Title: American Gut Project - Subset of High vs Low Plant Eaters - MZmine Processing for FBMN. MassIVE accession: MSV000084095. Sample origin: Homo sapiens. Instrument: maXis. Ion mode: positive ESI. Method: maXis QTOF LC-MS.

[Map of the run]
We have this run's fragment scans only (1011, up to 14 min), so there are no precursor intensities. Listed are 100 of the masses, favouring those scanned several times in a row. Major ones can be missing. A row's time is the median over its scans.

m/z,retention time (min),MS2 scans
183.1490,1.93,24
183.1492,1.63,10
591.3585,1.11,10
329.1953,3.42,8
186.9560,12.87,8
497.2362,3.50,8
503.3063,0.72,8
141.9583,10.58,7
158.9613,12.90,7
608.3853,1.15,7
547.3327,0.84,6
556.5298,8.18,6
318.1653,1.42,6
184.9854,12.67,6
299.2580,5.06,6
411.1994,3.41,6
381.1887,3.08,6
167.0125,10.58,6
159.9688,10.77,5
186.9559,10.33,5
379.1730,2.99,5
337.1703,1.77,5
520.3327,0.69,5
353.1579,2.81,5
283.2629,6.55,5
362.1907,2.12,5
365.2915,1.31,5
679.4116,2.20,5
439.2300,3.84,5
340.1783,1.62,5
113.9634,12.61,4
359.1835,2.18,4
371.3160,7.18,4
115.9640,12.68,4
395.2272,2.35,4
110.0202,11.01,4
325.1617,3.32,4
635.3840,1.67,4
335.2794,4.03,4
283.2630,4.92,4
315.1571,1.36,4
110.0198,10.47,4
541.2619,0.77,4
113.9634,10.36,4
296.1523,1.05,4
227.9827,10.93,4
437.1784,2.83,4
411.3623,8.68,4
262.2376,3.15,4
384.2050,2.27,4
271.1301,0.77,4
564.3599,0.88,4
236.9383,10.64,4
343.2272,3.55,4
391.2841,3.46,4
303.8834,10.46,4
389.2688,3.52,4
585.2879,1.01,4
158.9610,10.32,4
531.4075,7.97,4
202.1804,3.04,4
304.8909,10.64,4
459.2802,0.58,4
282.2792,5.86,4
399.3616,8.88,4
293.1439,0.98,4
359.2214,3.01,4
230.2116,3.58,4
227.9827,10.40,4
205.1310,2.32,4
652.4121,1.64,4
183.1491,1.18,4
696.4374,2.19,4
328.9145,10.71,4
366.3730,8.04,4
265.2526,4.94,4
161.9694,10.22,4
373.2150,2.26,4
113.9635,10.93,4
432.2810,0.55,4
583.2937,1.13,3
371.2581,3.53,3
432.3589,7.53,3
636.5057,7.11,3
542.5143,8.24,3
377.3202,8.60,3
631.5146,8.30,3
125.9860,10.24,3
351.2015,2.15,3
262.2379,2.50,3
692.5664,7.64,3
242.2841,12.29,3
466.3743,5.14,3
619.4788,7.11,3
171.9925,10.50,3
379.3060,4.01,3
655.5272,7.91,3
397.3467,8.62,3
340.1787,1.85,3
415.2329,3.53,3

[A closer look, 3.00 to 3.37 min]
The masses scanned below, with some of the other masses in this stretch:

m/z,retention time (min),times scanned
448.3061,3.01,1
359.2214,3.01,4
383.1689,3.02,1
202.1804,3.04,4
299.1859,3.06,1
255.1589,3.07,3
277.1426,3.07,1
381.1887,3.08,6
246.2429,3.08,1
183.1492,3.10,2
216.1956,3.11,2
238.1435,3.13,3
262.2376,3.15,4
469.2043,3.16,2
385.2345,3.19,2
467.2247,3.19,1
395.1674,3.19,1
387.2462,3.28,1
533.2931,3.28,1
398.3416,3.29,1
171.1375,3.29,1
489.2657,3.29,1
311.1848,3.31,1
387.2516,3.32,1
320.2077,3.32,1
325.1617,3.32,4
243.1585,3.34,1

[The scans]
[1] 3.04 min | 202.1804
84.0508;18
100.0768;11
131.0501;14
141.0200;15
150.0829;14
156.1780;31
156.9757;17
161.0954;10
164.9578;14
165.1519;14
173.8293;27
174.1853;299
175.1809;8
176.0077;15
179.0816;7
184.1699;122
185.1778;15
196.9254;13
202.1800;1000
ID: Tentatively CCCCCC(CC)NC(C)C(=O)O (C11H23NO2, [M+H]+). A better scan would help confirm this. (p = 0.61).
Peaks: 174.1853 C10H24NO+; 184.1699 C11H22NO+; 202.1800 C11H24NO2+ (precursor)
Structure candidates for C11H23NO2 [M+H]+, most likely first: CCCCCC(CC)NC(C)C(=O)O (61%); other (39%)

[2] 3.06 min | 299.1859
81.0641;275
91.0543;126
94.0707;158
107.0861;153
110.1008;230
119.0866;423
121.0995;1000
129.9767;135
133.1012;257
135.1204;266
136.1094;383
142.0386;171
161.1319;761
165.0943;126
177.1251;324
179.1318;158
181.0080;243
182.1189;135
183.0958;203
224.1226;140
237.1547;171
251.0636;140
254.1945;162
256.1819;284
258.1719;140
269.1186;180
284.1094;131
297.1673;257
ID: Best ion formula, uncertain: C16H27O5+. Much of the strong signal is not assigned to this ion.

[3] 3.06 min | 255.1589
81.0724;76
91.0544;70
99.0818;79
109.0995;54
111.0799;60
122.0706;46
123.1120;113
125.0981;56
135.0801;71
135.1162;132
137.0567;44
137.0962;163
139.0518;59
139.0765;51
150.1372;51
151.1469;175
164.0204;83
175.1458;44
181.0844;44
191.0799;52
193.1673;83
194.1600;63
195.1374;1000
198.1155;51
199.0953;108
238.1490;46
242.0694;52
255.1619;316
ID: Best ion formula, uncertain: C14H23O4+. (p = 0.69).
Peaks: 91.0544 C7H7+; 111.0799 C7H11O+; 135.0801 C9H11O+; 135.1162 C10H15+; 137.0962 C9H13O+; 151.1469 C11H19+; 195.1374 C12H19O2+; 199.0953 C10H15O4+

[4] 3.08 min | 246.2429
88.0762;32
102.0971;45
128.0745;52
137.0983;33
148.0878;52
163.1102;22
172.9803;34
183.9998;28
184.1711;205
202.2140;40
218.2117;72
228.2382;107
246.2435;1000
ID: Best ion formula, uncertain: C14H32NO2+.

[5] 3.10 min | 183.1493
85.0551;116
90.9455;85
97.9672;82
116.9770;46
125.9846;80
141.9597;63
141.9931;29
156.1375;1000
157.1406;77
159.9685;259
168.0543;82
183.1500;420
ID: Best ion formula, uncertain: C10H19N2O+. (p = 0.51).
Peaks: 156.1375 C9H18NO+; 183.1500 C10H19N2O+ (precursor)

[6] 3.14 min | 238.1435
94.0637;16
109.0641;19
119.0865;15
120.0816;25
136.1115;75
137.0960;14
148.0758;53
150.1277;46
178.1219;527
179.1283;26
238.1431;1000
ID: C13H20NO3+; most likely C13H19NO3 as [M+H]+. No structure assigned. (p = 0.87).
Peaks: 136.1115 C9H14N+; 148.0758 C9H10NO+; 150.1277 C10H16N+; 178.1219 C11H16NO+; 238.1431 C13H20NO3+ (precursor)

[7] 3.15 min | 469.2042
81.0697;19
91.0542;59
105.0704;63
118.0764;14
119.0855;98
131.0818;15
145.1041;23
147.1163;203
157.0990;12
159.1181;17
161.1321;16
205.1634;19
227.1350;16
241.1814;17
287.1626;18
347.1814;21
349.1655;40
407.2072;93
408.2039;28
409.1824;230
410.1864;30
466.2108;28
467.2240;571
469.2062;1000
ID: Losses from the precursor: C2H4O2 to 409.1824. Fragments with one fitting formula: 147.1163 C11H15+, 119.0855 C9H11+, 105.0704 C8H9+, 91.0542 C7H7+. No formula scored well. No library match.

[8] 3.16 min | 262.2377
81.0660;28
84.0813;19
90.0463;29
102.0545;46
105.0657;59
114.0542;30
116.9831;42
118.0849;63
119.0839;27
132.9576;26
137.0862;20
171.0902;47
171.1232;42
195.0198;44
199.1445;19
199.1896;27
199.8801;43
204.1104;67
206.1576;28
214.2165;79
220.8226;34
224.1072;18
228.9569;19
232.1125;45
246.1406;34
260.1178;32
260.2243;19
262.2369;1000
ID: Best ion formula, uncertain: C14H32NO3+.

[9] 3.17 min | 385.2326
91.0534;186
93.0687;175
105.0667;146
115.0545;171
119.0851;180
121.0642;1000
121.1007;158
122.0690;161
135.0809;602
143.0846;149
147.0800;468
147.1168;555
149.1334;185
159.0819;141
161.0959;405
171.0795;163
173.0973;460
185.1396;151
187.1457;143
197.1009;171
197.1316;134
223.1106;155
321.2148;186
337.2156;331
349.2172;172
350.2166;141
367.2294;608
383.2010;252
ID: Losses from the precursor: CH2O2 + H2O to 321.2148. Fragments with one fitting formula: 147.1168 C11H15+, 143.0846 C11H11+, 135.0809 C9H11O+, 121.1007 C9H13+, 119.0851 C9H11+, 115.0545 C9H7+, 91.0534 C7H7+. Often a marker: 91.0534 (benzyl or tropylium); isomers are possible. No formula scored well. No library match.

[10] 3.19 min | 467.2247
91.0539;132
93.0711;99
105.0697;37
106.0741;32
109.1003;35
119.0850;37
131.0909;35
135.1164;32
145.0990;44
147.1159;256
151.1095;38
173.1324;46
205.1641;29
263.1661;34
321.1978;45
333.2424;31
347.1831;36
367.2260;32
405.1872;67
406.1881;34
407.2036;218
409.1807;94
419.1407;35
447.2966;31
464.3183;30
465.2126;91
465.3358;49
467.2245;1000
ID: Best ion formula, uncertain: C22H36NaO9+. (p = 0.81).
Peaks: 91.0539 C7H7+; 105.0697 C8H9+; 109.1003 C8H13+; 119.0850 C9H11+; 135.1164 C10H15+; 147.1159 C11H15+; 151.1095 C8H16NaO+; 173.1324 C13H17+; 405.1872 C20H30NaO7+; 407.2036 C20H32NaO7+; 409.1807 C19H30NaO8+; 467.2245 C22H36NaO9+ (precursor)

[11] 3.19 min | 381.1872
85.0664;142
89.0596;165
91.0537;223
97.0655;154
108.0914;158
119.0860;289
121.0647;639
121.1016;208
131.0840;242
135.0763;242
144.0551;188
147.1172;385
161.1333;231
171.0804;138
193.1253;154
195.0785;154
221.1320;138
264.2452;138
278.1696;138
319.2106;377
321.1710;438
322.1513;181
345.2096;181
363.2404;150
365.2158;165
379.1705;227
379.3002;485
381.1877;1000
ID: Best ion formula, uncertain: C18H30NaO7+. A better scan would help confirm this.

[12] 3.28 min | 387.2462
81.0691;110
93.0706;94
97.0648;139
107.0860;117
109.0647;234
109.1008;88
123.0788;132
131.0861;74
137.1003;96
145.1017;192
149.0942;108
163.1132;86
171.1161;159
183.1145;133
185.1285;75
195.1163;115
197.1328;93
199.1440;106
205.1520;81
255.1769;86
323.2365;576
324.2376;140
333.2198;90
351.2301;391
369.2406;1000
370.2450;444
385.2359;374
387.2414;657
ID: Fragments with one fitting formula: 171.1161 C13H15+, 145.1017 C11H13+, 131.0861 C10H11+, 109.1008 C8H13+, 109.0647 C7H9O+, 107.0860 C8H11+, 97.0648 C6H9O+, 93.0706 C7H9+, 81.0691 C6H9+. No formula scored well. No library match.

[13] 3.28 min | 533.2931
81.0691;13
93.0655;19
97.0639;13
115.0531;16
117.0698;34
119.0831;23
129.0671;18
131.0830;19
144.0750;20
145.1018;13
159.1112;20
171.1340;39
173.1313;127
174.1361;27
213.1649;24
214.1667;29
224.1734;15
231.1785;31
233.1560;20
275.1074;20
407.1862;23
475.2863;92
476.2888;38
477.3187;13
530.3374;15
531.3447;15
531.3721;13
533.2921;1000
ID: Fragments with one fitting formula: 145.1018 C11H13+, 117.0698 C9H9+, 115.0531 C9H7+, 81.0691 C6H9+. No formula scored well. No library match.

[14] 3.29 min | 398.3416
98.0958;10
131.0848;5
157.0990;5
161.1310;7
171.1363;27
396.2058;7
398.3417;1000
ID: Best ion formula, uncertain: C27H44NO+.

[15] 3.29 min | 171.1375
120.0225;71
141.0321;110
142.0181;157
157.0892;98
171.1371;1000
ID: Best ion formula, uncertain: C10H19O2+.

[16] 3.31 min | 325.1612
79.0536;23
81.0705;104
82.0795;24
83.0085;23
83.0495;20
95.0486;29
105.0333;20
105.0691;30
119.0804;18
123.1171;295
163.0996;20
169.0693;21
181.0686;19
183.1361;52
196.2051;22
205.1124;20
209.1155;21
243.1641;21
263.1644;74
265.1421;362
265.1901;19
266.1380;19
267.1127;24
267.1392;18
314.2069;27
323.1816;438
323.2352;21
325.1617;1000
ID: C15H26NaO6+; most likely C15H26O6 as [M+Na]+. No structure assigned. (p = 0.94).
Peaks: 79.0536 C6H7+; 81.0705 C6H9+; 83.0495 C5H7O+; 95.0486 C6H7O+; 105.0333 C7H5O+; 105.0691 C8H9+; 123.1171 C9H15+; 183.1361 C9H20NaO2+; 325.1617 C15H26NaO6+ (precursor)
Structure candidates for C15H26O6 [M+Na]+, most likely first: 2,2-bis(acetyloxymethyl)heptyl acetate, CCCCCC(COC(C)=O)(COC(C)=O)COC(C)=O (8%); (3,6-diacetyloxy-2,4-dimethylheptyl) acetate, CC(=O)OCC(C)C(OC(C)=O)C(C)CC(C)OC(C)=O (8%); other (84%)

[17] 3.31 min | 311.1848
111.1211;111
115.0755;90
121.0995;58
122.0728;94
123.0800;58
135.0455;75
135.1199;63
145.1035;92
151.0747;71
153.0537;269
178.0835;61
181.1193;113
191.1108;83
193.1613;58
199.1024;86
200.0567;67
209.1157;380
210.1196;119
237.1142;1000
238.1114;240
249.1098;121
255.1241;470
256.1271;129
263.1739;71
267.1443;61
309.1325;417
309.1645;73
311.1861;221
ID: Best ion formula, uncertain: C17H27O5+. A better scan would help confirm this.

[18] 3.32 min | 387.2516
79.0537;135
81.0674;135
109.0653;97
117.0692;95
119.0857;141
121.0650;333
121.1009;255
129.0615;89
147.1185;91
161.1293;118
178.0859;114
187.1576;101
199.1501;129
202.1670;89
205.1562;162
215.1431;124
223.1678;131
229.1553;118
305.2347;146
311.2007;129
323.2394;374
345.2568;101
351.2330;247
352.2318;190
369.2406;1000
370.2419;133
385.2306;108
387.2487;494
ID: Best ion formula, uncertain: C24H35O4+. (p = 0.59).
Peaks: 79.0537 C6H7+; 109.0653 C7H9O+; 117.0692 C9H9+; 119.0857 C9H11+; 121.0650 C8H9O+; 121.1009 C9H13+; 215.1431 C15H19O+; 223.1678 C14H23O2+; 311.2007 C21H27O2+; 351.2330 C24H31O2+; 369.2406 C24H33O3+; 387.2487 C24H35O4+ (precursor)
Structure candidates for C24H34O4 [M+H]+, most likely first: 3,12-Dioxochol-4-en-24-oic Acid, CC(CCC(=O)O)C1CCC2C3CCC4=CC(=O)CCC4(C)C3CC(=O)C12C (15%); 7,12-Dioxochol-5-en-24-oic Acid, CC(CCC(=O)O)C1CCC2C3C(=O)C=C4CCCCC4(C)C3CC(=O)C12C (9%); other (76%)

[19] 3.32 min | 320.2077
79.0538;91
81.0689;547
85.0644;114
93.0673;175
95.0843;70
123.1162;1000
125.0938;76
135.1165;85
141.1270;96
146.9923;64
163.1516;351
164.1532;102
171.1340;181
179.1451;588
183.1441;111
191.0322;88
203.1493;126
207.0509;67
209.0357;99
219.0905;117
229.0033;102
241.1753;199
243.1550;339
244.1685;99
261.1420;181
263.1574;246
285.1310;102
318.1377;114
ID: Appears at about the same time as scan 16, and the two masses fit one molecule, C15H26O6, as [M+Na]+ there and [M+NH4]+ here. So this ion is probably C15H30NO6+.

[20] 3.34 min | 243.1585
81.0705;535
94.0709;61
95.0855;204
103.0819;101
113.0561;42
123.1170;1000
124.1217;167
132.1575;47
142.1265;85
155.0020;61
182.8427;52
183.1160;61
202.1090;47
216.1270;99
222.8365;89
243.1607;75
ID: C13H23O4+; most likely C13H22O4 as [M+H]+. No structure assigned. A better scan would help confirm this. (p = 0.88).
Peaks: 81.0705 C6H9+; 95.0855 C7H11+; 123.1170 C9H15+; 243.1607 C13H23O4+ (precursor)

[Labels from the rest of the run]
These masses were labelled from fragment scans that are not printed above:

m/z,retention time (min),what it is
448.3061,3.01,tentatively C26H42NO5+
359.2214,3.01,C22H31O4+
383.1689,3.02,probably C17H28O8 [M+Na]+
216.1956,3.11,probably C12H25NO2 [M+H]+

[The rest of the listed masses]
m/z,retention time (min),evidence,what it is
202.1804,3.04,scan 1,"tentatively CCCCCC(CC)NC(C)C(=O)O, C11H23NO2 [M+H]+"
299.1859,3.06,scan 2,tentatively C16H27O5+ (the spectrum may be mixed)
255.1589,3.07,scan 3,tentatively C14H23O4+
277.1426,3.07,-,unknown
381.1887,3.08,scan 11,tentatively C18H30NaO7+
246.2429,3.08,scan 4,tentatively C14H32NO2+
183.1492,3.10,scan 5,tentatively C10H19N2O+
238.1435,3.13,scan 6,probably C13H19NO3 [M+H]+
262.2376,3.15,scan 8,tentatively C14H32NO3+
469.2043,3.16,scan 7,unknown
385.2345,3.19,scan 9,unknown
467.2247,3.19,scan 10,tentatively C22H36NaO9+
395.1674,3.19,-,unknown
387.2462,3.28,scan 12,unknown
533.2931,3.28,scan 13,unknown
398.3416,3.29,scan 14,tentatively C27H44NO+
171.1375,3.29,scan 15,tentatively C10H19O2+
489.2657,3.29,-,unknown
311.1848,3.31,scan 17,tentatively C17H27O5+
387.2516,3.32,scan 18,tentatively C24H35O4+
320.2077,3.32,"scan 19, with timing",probably [M+NH4]+ of the molecule that gives 325.1617 (C15H26O6)
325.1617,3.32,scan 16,probably C15H26O6 [M+Na]+
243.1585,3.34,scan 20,probably C13H22O4 [M+H]+

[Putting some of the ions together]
- At 3.32 min, 2 masses probably come from one molecule, C15H26O6: 325.1617 [M+Na]+ and 320.2077 [M+NH4]+.